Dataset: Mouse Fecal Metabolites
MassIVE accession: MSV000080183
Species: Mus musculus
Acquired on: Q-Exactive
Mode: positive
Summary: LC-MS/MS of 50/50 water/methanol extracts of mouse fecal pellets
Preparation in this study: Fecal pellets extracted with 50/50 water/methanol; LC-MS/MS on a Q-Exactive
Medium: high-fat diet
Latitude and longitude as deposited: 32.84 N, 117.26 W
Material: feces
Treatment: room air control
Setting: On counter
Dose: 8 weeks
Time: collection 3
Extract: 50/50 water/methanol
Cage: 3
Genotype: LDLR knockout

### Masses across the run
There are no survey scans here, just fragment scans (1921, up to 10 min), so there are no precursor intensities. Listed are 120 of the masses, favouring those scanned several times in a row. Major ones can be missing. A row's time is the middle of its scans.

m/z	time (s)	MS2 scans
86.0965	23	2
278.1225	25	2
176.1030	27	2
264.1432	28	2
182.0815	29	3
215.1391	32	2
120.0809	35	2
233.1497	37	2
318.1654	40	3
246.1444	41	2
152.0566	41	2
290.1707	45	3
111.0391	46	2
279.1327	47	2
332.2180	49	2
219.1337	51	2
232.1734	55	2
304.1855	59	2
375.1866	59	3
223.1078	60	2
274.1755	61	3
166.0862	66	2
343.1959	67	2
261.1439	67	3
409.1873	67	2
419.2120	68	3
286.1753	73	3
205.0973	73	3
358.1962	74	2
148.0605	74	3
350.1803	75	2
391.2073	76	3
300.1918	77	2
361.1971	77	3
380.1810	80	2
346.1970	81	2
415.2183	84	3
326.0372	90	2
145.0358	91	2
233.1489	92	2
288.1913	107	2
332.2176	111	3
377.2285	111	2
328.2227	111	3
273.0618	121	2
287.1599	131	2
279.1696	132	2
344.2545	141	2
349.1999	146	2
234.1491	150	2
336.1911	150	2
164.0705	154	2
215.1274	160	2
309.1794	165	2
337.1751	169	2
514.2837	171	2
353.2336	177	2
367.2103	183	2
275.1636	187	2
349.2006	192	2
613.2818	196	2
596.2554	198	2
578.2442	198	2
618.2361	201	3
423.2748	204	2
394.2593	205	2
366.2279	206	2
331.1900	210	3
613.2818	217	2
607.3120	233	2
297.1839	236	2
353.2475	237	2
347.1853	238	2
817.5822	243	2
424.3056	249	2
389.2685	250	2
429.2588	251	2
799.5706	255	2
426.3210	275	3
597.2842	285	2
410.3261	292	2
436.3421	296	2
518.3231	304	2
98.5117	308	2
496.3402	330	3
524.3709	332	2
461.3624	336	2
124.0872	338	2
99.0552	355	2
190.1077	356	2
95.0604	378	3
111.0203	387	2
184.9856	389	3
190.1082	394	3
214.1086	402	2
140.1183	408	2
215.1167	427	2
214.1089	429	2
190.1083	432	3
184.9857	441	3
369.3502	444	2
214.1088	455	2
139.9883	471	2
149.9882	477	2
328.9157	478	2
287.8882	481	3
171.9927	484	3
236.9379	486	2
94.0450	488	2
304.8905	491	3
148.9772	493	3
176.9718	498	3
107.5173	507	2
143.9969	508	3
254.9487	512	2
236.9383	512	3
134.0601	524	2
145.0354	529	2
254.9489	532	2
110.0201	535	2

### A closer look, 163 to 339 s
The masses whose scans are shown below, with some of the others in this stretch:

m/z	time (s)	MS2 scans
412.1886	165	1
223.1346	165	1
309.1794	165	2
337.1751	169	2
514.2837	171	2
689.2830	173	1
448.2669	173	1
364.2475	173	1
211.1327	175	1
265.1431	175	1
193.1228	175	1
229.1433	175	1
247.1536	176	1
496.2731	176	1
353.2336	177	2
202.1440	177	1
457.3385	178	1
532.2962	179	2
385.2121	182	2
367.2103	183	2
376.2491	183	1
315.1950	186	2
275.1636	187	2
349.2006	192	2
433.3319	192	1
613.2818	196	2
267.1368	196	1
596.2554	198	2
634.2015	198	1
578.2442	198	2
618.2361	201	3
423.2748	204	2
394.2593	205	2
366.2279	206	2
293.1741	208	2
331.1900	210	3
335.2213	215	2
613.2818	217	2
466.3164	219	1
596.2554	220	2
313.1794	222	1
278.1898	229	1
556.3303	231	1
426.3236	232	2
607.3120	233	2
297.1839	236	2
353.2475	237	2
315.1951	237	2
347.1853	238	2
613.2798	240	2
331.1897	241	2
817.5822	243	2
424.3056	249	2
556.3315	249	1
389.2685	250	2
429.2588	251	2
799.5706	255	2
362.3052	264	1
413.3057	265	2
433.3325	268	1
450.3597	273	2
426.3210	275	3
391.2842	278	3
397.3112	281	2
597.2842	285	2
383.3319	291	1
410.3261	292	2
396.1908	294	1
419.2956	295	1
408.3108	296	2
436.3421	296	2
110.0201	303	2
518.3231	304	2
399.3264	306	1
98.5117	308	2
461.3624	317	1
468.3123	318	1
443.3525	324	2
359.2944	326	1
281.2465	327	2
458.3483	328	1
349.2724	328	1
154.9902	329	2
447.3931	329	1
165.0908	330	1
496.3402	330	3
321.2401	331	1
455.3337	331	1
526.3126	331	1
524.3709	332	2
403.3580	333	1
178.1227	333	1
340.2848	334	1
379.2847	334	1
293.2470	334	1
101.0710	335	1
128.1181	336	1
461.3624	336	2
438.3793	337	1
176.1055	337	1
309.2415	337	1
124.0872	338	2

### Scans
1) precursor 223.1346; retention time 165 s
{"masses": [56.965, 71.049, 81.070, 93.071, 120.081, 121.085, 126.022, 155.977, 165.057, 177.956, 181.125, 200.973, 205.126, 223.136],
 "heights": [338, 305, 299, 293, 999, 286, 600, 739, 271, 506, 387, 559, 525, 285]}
Mass differences fit C2H2O to 181.125. Small ions: 93.071 C7H9+, 81.070 C6H9+. No formula scored well. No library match.

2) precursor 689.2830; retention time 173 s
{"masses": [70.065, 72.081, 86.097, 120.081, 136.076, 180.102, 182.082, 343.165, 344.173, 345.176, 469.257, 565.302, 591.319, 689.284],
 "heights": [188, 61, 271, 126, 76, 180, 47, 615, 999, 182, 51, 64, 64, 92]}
Small ions: 120.081 C8H10N+, 86.097 C5H12N+, 72.081 C4H10N+, 70.065 C4H8N+. No formula scored well. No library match.

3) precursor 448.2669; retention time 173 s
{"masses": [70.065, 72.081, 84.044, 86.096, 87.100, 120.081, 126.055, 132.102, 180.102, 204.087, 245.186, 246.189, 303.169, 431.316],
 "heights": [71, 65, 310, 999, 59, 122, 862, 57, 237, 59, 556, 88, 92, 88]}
Mass differences fit C8H13NO5 to 245.186. Small ions: 120.081 C8H10N+, 86.096 C5H12N+, 84.044 C4H6NO+, 72.081 C4H10N+, 70.065 C4H8N+. No formula scored well. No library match.

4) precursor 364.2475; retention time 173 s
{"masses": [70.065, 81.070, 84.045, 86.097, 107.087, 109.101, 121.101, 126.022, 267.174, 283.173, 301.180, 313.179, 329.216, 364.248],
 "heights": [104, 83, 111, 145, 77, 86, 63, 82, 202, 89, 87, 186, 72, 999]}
Ion formula probably C21H34NO4+. Another ion of the same compound would help confirm this. Estimated probability 0.58.
Peak formulas, by exact mass: 364.248: C21H34NO4+ (precursor); 301.180: C19H25O3+; 267.174: C19H23O+; 121.101: C9H13+; 109.101: C8H13+; 107.087: C8H11+; 81.070: C6H9+

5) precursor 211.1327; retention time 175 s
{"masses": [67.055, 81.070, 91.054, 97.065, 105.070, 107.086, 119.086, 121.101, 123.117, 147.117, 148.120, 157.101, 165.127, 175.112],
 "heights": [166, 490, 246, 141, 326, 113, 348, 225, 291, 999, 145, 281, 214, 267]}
Ion formula C12H19O3+; adduct and structure open. May be an in-source fragment. Estimated probability 1.00.
Peak formulas, by exact mass: 175.112: C12H15O+; 165.127: C11H17O+; 157.101: C12H13+; 147.117: C11H15+; 123.117: C9H15+; 121.101: C9H13+; 119.086: C9H11+; 107.086: C8H11+; 105.070: C8H9+; 97.065: C6H9O+; 91.054: C7H7+; 81.070: C6H9+; 67.055: C5H7+

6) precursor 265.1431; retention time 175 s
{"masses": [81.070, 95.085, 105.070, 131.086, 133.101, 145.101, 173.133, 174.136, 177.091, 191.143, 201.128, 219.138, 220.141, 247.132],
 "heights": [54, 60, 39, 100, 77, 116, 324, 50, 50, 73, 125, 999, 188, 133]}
Ion C15H21O4+, likely [M+H]+ of C15H20O4; structure open. Estimated probability 0.98.
Chance of each structure for C15H20O4 [M+H]+: C=C1C(=O)OCC1CC=C(C)CC1CC(C)C(=O)O1 22%; coriolopsin B, CC1(C)CC2=C(C(=O)O)C3CCC(C)(OC3=O)C2C1 3%; not listed 75%
Peak formulas, by exact mass: 247.132: C15H19O3+; 219.138: C14H19O2+; 201.128: C14H17O+; 191.143: C13H19O+; 177.091: C11H13O2+; 173.133: C13H17+; 145.101: C11H13+; 133.101: C10H13+; 131.086: C10H11+; 95.085: C7H11+; 81.070: C6H9+

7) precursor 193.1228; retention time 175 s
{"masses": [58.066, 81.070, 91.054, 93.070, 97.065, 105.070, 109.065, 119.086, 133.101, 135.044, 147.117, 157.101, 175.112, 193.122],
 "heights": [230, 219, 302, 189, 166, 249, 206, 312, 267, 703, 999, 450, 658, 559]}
Ion formula C12H17O2+; adduct and structure open. May be an in-source fragment. Estimated probability 1.00.
Peak formulas, by exact mass: 193.122: C12H17O2+ (precursor); 175.112: C12H15O+; 157.101: C12H13+; 147.117: C11H15+; 135.044: C8H7O2+; 133.101: C10H13+; 119.086: C9H11+; 109.065: C7H9O+; 105.070: C8H9+; 97.065: C6H9O+; 93.070: C7H9+; 91.054: C7H7+; 81.070: C6H9+

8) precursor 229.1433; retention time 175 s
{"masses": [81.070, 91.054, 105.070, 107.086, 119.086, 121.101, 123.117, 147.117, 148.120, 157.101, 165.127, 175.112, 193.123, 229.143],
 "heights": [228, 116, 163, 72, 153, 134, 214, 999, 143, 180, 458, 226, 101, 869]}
Ion formula C12H21O4+; adduct and structure open. Estimated probability 1.00.
Peak formulas, by exact mass: 229.143: C12H21O4+ (precursor); 193.123: C12H17O2+; 175.112: C12H15O+; 165.127: C11H17O+; 157.101: C12H13+; 147.117: C11H15+; 123.117: C9H15+; 121.101: C9H13+; 119.086: C9H11+; 107.086: C8H11+; 105.070: C8H9+; 91.054: C7H7+; 81.070: C6H9+

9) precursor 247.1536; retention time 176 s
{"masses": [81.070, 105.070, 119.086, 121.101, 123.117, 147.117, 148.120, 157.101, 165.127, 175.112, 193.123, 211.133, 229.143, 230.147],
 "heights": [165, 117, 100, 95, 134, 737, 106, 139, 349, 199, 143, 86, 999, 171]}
Ion C12H23O5+, likely [M+H]+ of C12H22O5; structure open. Estimated probability 0.99.
Peak formulas, by exact mass: 229.143: C12H21O4+; 211.133: C12H19O3+; 193.123: C12H17O2+; 175.112: C12H15O+; 165.127: C11H17O+; 157.101: C12H13+; 147.117: C11H15+; 123.117: C9H15+; 121.101: C9H13+; 119.086: C9H11+; 105.070: C8H9+; 81.070: C6H9+

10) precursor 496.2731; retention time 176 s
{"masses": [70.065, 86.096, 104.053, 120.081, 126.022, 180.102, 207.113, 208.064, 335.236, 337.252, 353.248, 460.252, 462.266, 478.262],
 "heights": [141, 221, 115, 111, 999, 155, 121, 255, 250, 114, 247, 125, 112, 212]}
Ion formula C26H42NO6S+; adduct and structure open. Estimated probability 0.99. Likely class: Steroids and steroid derivatives.
Peak formulas, by exact mass: 478.262: C26H40NO5S+; 460.252: C26H38NO4S+; 353.248: C24H33O2+; 337.252: C24H33O+; 335.236: C24H31O+; 208.064: C7H14NO4S+; 180.102: C10H14NO2+; 126.022: C2H8NO3S+; 120.081: C8H10N+; 104.053: C4H10NS+; 86.096: C5H12N+; 70.065: C4H8N+

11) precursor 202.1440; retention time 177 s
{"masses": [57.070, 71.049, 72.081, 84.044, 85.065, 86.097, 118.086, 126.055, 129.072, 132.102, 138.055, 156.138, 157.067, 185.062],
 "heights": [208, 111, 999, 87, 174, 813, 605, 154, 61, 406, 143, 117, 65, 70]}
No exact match. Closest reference: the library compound, CCCC(NC(=O)CC)C(=O)O ([M+H]+ 174.1125), shifted by +28.0313 (+C2H4). That gives C10H19NO3 ([M+H]+). The formula is firmer than the structure.
Peak formulas, by exact mass: 156.138: C9H18NO+; 132.102: C6H14NO2+; 118.086: C5H12NO2+; 86.097: C5H12N+; 85.065: C5H9O+; 72.081: C4H10N+; 71.049: C4H7O+; 57.070: C4H9+

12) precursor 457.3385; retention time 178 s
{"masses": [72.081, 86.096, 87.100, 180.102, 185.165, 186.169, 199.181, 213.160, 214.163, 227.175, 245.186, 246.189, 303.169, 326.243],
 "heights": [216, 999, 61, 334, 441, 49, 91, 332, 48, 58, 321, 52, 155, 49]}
Ion C23H45N4O5+, likely [M+H]+ of C23H44N4O5; structure open. Estimated probability 0.98.
Peak formulas, by exact mass: 326.243: C17H32N3O3+; 245.186: C12H25N2O3+; 227.175: C12H23N2O2+; 213.160: C11H21N2O2+; 199.181: C11H23N2O+; 185.165: C10H21N2O+; 180.102: C10H14NO2+; 86.096: C5H12N+; 72.081: C4H10N+

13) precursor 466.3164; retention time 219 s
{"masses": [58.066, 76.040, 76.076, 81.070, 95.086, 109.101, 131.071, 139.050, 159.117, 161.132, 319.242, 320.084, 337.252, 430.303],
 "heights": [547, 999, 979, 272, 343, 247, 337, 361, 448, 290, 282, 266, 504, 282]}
Formula C26H43NO6, ion [M+H]+. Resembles glycohyocholic acid (OC(=O)CNC(=O)CCC(C)C1CCC2C3C(O)C(O)C4CC(O)CCC4(C)C3CCC12C) but not peak for peak; possibly an isomer. The spectrum does not separate it from glycocholic acid (CC(CCC(=O)NCC(=O)O)C1CCC2C3C(O)CC4CC(O)CCC4(C)C3CC(O)C12C). Class: Lipids and lipid-like molecules > Steroids and steroid derivatives.
Peak formulas, by exact mass: 337.252: C24H33O+; 161.132: C12H17+; 159.117: C12H15+; 109.101: C8H13+; 95.086: C7H11+; 81.070: C6H9+; 76.040: C2H6NO2+

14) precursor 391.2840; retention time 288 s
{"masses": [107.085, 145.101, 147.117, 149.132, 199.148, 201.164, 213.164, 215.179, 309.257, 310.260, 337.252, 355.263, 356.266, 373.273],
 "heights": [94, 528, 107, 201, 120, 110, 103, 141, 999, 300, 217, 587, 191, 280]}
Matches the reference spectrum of 12-Ketolithocholic acid. Formula C24H38O4, ion [M+H]+, structure CC(CCC(=O)O)C1CCC2C3CCC4CC(O)CCC4(C)C3CC(=O)C12C. No standard was run, so an isomer is possible. Compound class: Lipids and lipid-like molecules > Steroids and steroid derivatives.
Peak formulas, by exact mass: 373.273: C24H37O3+; 355.263: C24H35O2+; 337.252: C24H33O+; 309.257: C23H33+; 215.179: C16H23+; 213.164: C16H21+; 201.164: C15H21+; 199.148: C15H19+; 149.132: C11H17+; 147.117: C11H15+; 145.101: C11H13+; 107.085: C8H11+

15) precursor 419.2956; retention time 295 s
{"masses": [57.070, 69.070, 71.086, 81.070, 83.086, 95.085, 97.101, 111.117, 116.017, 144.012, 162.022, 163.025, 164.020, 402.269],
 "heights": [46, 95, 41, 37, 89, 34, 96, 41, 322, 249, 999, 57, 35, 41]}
Small ions: 97.101 C7H13+, 83.086 C6H11+, 69.070 C5H9+. Ranked ion formulas (unconfirmed): C21H43N2O4S+, score 0.16. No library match.

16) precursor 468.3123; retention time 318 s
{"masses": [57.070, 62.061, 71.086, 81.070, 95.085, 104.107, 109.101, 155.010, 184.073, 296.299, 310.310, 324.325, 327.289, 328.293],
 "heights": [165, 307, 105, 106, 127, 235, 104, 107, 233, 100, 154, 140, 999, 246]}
Ion formula C22H47NO7P+; adduct and structure open. Estimated probability 1.00. Likely class: Glycerophospholipids.
Peak formulas, by exact mass: 327.289: C20H39O3+; 324.325: C21H42NO+; 310.310: C20H40NO+; 184.073: C5H15NO4P+; 155.010: C3H8O5P+; 109.101: C8H13+; 104.107: C5H14NO+; 95.085: C7H11+; 81.070: C6H9+; 71.086: C5H11+; 62.061: C2H8NO+; 57.070: C4H9+

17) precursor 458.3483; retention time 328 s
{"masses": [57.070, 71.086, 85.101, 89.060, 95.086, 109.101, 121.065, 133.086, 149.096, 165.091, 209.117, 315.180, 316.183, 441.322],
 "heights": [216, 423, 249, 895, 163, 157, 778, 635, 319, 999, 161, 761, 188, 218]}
Ion C25H48NO6+, likely [M+NH4]+ of C25H44O6; structure open. Estimated probability 0.95. Likely class: Benzene and substituted derivatives.
Chance of each structure for C25H44O6 [M+NH4]+: CCCCCCC(C)(C)c1ccc(OCCOCCOCCOCCOCCO)cc1 28%; CCCCCCCCCc1ccc(OCCOCCOCCOCCOCCO)cc1 14%; not listed 58%
Peak formulas, by exact mass: 441.322: C25H45O6+; 315.180: C16H27O6+; 209.117: C12H17O3+; 165.091: C10H13O2+; 149.096: C10H13O+; 121.065: C8H9O+; 109.101: C8H13+; 95.086: C7H11+; 85.101: C6H13+; 71.086: C5H11+; 57.070: C4H9+

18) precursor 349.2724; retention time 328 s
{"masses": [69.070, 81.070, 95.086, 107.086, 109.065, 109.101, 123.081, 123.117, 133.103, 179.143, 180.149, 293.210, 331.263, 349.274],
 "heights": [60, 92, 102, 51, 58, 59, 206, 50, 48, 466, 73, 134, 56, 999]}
Ion C22H37O3+, likely [M+H]+ of C22H36O3; structure open. A better scan would help confirm this. Estimated probability 0.76.
Chance of each structure for C22H36O3 [M+H]+: 12,15-Epoxy-13,14-dimethyleicosa-10,12,14-trienoic acid, CCCCCc1oc(C=CCCCCCCCCC(=O)O)c(C)c1C 31%; not listed 69%
Peak formulas, by exact mass: 349.274: C22H37O3+ (precursor); 331.263: C22H35O2+; 293.210: C18H29O3+; 179.143: C12H19O+; 123.117: C9H15+; 123.081: C8H11O+; 109.101: C8H13+; 109.065: C7H9O+; 107.086: C8H11+; 95.086: C7H11+; 81.070: C6H9+; 69.070: C5H9+

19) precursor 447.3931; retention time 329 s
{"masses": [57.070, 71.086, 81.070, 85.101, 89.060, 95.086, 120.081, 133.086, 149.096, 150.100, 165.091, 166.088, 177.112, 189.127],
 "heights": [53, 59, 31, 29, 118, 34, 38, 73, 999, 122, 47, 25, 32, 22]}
Small ions: 89.060 C4H9O2+, 71.086 C5H11+, 57.070 C4H9+. Ranked ion formulas (unconfirmed): C28H51N2O2+, score 0.21. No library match.

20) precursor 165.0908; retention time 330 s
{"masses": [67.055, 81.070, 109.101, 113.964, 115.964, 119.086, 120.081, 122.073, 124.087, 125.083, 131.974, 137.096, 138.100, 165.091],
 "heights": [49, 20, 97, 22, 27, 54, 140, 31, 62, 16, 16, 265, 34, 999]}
Mass differences fit CO to 137.096, CH2O2 to 119.086. Small ions: 120.081 C8H10N+, 119.086 C9H11+, 109.101 C8H13+, 81.070 C6H9+, 67.055 C5H7+. No formula scored well. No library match.

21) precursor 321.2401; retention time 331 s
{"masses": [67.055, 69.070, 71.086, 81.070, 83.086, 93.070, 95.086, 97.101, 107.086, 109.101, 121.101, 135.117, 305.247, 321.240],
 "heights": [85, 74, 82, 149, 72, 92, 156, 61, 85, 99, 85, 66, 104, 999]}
Ion formula probably C18H34NaO3+. Estimated probability 0.89.
Peak formulas, by exact mass: 321.240: C18H34NaO3+ (precursor); 135.117: C10H15+; 121.101: C9H13+; 109.101: C8H13+; 107.086: C8H11+; 97.101: C7H13+; 95.086: C7H11+; 93.070: C7H9+; 83.086: C6H11+; 81.070: C6H9+; 71.086: C5H11+; 69.070: C5H9+; 67.055: C5H7+

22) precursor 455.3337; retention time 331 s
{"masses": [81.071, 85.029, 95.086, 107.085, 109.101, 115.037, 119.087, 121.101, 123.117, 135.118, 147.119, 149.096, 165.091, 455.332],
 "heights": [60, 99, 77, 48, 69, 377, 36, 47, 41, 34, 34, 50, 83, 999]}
Ion formula probably C24H48NaO6+. Estimated probability 0.70.
Peak formulas, by exact mass: 455.332: C24H48NaO6+ (precursor); 165.091: C10H13O2+; 149.096: C10H13O+; 123.117: C9H15+; 121.101: C9H13+; 115.037: C3H8NaO3+; 109.101: C8H13+; 107.085: C8H11+; 95.086: C7H11+; 85.029: C4H5O2+; 81.071: C6H9+

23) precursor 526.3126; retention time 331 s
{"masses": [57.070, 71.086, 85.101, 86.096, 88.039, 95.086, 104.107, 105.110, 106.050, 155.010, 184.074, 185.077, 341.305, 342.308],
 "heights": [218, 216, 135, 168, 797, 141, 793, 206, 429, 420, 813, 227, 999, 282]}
A weak lead: LPS 18:0, C24H48NO9P, [M+H]+. A better scan would help confirm this. Estimated probability 0.63.
Peak formulas, by exact mass: 341.305: C21H41O3+; 184.074: C5H15NO4P+; 155.010: C3H8O5P+; 106.050: C3H8NO3+; 104.107: C5H14NO+; 95.086: C7H11+; 88.039: C3H6NO2+; 86.096: C5H12N+; 85.101: C6H13+; 71.086: C5H11+; 57.070: C4H9+

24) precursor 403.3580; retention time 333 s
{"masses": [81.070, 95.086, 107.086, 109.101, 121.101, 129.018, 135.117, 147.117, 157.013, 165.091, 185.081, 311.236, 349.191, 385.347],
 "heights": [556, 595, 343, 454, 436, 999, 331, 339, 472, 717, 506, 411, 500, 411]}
Mass differences fit H2O to 385.347. Small ions: 147.117 C11H15+, 135.117 C10H15+, 121.101 C9H13+, 109.101 C8H13+, 107.086 C8H11+, 95.086 C7H11+, 81.070 C6H9+. No formula scored well. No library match.

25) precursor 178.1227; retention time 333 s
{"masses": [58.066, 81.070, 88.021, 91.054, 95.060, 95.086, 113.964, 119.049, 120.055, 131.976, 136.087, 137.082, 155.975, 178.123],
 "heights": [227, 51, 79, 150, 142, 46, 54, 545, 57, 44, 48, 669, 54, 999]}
Ion C11H16NO+, likely [M]+ of C11H16NO; structure open. Estimated probability 0.75.
Chance of each structure for C11H16NO [M]+: (2-formylphenyl)methyl-trimethylazanium, C[N+](C)(C)Cc1ccccc1C=O 34%; trimethyl(phenacyl)azanium, C[N+](C)(C)CC(=O)c1ccccc1 18%; (3-formylphenyl)methyl-trimethylazanium, C[N+](C)(C)Cc1cccc(C=O)c1 16%; (4-formylphenyl)methyl-trimethylazanium, C[N+](C)(C)Cc1ccc(C=O)cc1 5%; not listed 27%
Peak formulas, by exact mass: 178.123: C11H16NO+ (precursor); 137.082: C8H11NO+•; 119.049: C8H7O+; 95.086: C7H11+; 91.054: C7H7+; 81.070: C6H9+; 58.066: C3H8N+

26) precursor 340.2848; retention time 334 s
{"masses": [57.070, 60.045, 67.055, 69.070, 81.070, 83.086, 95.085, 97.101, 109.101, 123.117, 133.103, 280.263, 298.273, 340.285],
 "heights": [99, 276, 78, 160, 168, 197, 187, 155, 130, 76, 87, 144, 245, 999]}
Ion C20H38NO3+, likely [M+H]+ of C20H37NO3; structure open. Estimated probability 0.79. Likely class: Fatty Acyls.
Peak formulas, by exact mass: 340.285: C20H38NO3+ (precursor); 298.273: C18H36NO2+; 280.263: C18H34NO+; 123.117: C9H15+; 109.101: C8H13+; 97.101: C7H13+; 95.085: C7H11+; 83.086: C6H11+; 81.070: C6H9+; 69.070: C5H9+; 67.055: C5H7+; 60.045: C2H6NO+; 57.070: C4H9+

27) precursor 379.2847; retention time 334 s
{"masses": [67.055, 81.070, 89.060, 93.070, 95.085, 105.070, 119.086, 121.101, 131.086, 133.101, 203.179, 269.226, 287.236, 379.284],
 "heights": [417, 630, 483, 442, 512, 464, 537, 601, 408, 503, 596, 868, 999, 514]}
Ion C23H39O4+, likely [M+H]+ of C23H38O4; structure open. Estimated probability 0.98. Likely class: Glycerolipids.
Peak formulas, by exact mass: 379.284: C23H39O4+ (precursor); 287.236: C20H31O+; 269.226: C20H29+; 203.179: C15H23+; 133.101: C10H13+; 131.086: C10H11+; 121.101: C9H13+; 119.086: C9H11+; 105.070: C8H9+; 95.085: C7H11+; 93.070: C7H9+; 81.070: C6H9+; 67.055: C5H7+

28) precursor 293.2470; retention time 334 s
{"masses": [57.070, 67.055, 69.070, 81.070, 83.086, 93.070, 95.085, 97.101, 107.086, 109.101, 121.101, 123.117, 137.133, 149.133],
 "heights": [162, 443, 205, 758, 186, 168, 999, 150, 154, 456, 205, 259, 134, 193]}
A weak lead: FA 18:3 methyl ester, C19H32O2, [M+H]+. Estimated probability 0.58.
Peak formulas, by exact mass: 149.133: C11H17+; 137.133: C10H17+; 123.117: C9H15+; 121.101: C9H13+; 109.101: C8H13+; 107.086: C8H11+; 97.101: C7H13+; 95.085: C7H11+; 93.070: C7H9+; 83.086: C6H11+; 81.070: C6H9+; 69.070: C5H9+; 67.055: C5H7+; 57.070: C4H9+

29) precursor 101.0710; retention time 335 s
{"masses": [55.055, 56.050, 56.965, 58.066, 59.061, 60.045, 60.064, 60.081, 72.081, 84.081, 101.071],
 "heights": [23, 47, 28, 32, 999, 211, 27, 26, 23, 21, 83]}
Ion C4H9N2O+, likely [M+H]+ of C4H8N2O; structure open. Estimated probability 0.79.
Chance of each structure for C4H8N2O [M+H]+: N-(1-aminoethenyl)acetamide, C=C(N)NC(C)=O 19%; N-(methyliminomethyl)acetamide, CN=CNC(C)=O 7%; not listed 74%
Peak formulas, by exact mass: 101.071: C4H9N2O+ (precursor); 60.045: C2H6NO+; 59.061: C2H7N2+; 56.050: C3H6N+

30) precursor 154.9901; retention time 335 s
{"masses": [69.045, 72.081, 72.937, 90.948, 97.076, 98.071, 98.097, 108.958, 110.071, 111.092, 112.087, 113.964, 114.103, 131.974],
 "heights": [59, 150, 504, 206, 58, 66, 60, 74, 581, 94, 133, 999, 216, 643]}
Likely iron adduct ion: FeC4H7N2O+. Estimated probability 0.95.

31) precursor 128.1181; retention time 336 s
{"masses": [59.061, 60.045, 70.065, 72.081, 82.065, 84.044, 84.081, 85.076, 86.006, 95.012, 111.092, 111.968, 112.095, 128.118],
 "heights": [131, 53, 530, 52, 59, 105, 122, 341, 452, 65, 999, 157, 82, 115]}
Ion C6H14N3+, likely [M+H]+ of C6H13N3; structure open. Estimated probability 0.80.
Peak formulas, by exact mass: 128.118: C6H14N3+ (precursor); 111.092: C6H11N2+; 85.076: C4H9N2+; 84.081: C5H10N+; 82.065: C5H8N+; 72.081: C4H10N+; 70.065: C4H8N+; 59.061: C2H7N2+

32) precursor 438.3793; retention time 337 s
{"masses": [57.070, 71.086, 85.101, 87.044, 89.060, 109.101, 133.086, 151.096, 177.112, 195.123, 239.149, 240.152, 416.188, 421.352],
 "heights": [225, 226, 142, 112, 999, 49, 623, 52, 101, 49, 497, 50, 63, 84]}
Ion C23H52NO6+, likely [M+NH4]+ of C23H48O6; structure open. Estimated probability 0.88. Likely class: Organooxygen compounds.
Peak formulas, by exact mass: 421.352: C23H49O6+; 239.149: C10H23O6+; 195.123: C8H19O5+; 151.096: C6H15O4+; 109.101: C8H13+; 87.044: C4H7O2+; 85.101: C6H13+; 71.086: C5H11+; 57.070: C4H9+

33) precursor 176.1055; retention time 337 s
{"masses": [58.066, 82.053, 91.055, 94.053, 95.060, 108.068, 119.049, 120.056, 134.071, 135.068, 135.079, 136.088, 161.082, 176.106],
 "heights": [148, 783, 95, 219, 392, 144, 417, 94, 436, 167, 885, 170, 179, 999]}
Ion formula probably C11H14NO+. A better scan would help confirm this.

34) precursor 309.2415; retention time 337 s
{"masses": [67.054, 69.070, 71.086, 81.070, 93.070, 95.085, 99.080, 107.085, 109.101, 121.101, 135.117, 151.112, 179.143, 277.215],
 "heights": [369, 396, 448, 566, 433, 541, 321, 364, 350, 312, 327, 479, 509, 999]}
Likely the lipid FA 18:3;O methyl ester (C19H32O3, [M+H]+). Estimated probability 0.74.
Peak formulas, by exact mass: 277.215: C18H29O2+; 179.143: C12H19O+; 151.112: C10H15O+; 135.117: C10H15+; 121.101: C9H13+; 109.101: C8H13+; 107.085: C8H11+; 99.080: C6H11O+; 95.085: C7H11+; 93.070: C7H9+; 81.070: C6H9+; 71.086: C5H11+; 69.070: C5H9+; 67.054: C5H7+

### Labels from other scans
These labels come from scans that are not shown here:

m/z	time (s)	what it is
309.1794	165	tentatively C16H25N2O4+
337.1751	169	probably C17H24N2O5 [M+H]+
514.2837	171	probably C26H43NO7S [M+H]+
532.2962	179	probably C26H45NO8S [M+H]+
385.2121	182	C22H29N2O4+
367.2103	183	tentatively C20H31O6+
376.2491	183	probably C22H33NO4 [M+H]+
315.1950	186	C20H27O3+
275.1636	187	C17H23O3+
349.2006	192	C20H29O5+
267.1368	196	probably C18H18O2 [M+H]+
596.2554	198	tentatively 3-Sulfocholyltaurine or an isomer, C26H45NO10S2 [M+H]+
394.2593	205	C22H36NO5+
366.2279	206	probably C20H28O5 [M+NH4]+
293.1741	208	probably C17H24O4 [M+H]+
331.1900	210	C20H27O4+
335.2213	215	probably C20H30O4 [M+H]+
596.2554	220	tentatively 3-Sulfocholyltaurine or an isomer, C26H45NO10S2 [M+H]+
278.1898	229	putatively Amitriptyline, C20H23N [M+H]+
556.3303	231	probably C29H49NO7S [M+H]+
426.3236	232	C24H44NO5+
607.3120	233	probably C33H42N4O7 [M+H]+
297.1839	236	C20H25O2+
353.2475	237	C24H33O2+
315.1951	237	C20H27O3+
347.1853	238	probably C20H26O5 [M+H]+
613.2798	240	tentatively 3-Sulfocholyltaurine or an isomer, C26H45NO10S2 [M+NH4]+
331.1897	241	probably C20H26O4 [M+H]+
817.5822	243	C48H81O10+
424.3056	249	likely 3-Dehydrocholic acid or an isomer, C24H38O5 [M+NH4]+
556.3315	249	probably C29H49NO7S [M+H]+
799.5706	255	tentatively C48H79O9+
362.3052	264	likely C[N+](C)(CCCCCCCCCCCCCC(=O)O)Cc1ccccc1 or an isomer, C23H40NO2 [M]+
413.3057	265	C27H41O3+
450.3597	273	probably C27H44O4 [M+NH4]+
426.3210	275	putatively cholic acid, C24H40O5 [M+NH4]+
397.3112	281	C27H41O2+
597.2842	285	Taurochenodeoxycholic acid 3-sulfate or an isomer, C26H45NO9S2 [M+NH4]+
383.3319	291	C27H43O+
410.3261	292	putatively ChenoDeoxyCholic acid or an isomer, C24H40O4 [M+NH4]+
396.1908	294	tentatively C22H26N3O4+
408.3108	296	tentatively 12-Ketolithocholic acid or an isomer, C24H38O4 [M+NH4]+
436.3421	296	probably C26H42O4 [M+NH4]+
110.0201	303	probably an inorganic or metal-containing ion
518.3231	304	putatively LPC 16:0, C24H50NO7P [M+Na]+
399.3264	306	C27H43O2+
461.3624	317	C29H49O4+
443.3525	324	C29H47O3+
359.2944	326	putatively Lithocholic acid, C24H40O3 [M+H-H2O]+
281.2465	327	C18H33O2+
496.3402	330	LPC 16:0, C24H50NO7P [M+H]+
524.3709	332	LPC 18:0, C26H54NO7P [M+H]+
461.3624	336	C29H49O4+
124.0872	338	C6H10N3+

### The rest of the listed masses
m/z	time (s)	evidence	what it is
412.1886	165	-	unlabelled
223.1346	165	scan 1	unlabelled
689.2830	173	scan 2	unlabelled
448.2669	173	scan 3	unlabelled
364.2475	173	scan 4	tentatively C21H34NO4+
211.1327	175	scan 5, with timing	probably [M+H-2H2O]+ of the molecule that gives 247.1536 (C12H22O5)
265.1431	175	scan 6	probably C15H20O4 [M+H]+
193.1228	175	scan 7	C12H17O2+
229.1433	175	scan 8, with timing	probably [M+H-H2O]+ of the molecule that gives 247.1536 (C12H22O5)
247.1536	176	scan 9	probably C12H22O5 [M+H]+
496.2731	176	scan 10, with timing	probably [M+H-H2O]+ of the molecule that gives 514.2837 (C26H43NO7S)
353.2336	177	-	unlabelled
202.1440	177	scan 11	probably C10H19NO3 [M+H]+
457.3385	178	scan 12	probably C23H44N4O5 [M+H]+
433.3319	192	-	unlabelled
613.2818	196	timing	probably [M+NH4]+ of the molecule that gives 596.2554 (tentatively 3-Sulfocholyltaurine or an isomer)
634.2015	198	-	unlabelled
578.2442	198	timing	probably [M+H-H2O]+ of the molecule that gives 596.2554 (tentatively 3-Sulfocholyltaurine or an isomer)
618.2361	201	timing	probably [M+Na]+ of the molecule that gives 596.2554 (tentatively 3-Sulfocholyltaurine or an isomer)
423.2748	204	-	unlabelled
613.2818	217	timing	probably [M+NH4]+ of the molecule that gives 596.2554 (tentatively 3-Sulfocholyltaurine or an isomer)
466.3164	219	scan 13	tentatively glycohyocholic acid or an isomer, C26H43NO6 [M+H]+
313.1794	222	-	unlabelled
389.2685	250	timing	probably [M+H-H2O]+ of the molecule that gives 424.3056 (likely 3-Dehydrocholic acid or an isomer)
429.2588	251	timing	probably [M+Na]+ of the molecule that gives 424.3056 (likely 3-Dehydrocholic acid or an isomer)
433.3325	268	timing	probably [M+H]+ of the molecule that gives 450.3597 (C27H44O4)
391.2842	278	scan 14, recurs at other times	putatively 12-Ketolithocholic acid, C24H38O4 [M+H]+ (perhaps background, or a peak's tail)
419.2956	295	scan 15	unlabelled
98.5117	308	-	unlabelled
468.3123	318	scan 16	C22H47NO7P+
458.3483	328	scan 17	probably C25H44O6 [M+NH4]+
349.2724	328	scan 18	probably C22H36O3 [M+H]+
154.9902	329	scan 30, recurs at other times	probably an iron adduct ion (perhaps background, or a peak's tail)
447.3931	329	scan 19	unlabelled
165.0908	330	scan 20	unlabelled
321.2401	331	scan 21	tentatively C18H34NaO3+
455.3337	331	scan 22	tentatively C24H48NaO6+
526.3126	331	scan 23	tentatively LPS 18:0, C24H48NO9P [M+H]+
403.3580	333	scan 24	unlabelled
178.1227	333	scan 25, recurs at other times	probably C11H16NO [M]+ (perhaps background, or a peak's tail)
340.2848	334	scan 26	probably C20H37NO3 [M+H]+
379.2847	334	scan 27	probably C23H38O4 [M+H]+
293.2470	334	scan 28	tentatively FA 18:3 methyl ester, C19H32O2 [M+H]+
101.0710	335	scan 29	probably C4H8N2O [M+H]+
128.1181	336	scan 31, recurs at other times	probably C6H13N3 [M+H]+ (perhaps background, or a peak's tail)
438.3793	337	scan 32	probably C23H48O6 [M+NH4]+
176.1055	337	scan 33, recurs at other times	tentatively C11H14NO+ (perhaps background, or a peak's tail)
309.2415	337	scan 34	likely FA 18:3;O methyl ester, C19H32O3 [M+H]+

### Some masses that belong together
- At 171 s, 2 masses probably come from one molecule, C26H43NO7S: 514.2837 [M+H]+ and 496.2731 [M+H-H2O]+.
- At 176 s, 3 masses probably come from one molecule, C12H22O5: 247.1536 [M+H]+, 229.1433 [M+H-H2O]+ and 211.1327 [M+H-2H2O]+.
- At 198 s, 4 masses probably come from one molecule, tentatively 3-Sulfocholyltaurine or an isomer (C26H45NO10S2): 596.2554 [M+H]+, 618.2361 [M+Na]+, 613.2818 [M+NH4]+ and 578.2442 [M+H-H2O]+.
- At 220 s, 2 masses probably come from one molecule, tentatively 3-Sulfocholyltaurine or an isomer (C26H45NO10S2): 596.2554 [M+H]+ and 613.2818 [M+NH4]+.
- At 249 s, 3 masses probably come from one molecule, likely 3-Dehydrocholic acid or an isomer (C24H38O5): 424.3056 [M+NH4]+, 429.2588 [M+Na]+ and 389.2685 [M+H-H2O]+.
- At 273 s, 2 masses probably come from one molecule, C27H44O4: 450.3597 [M+NH4]+ and 433.3325 [M+H]+.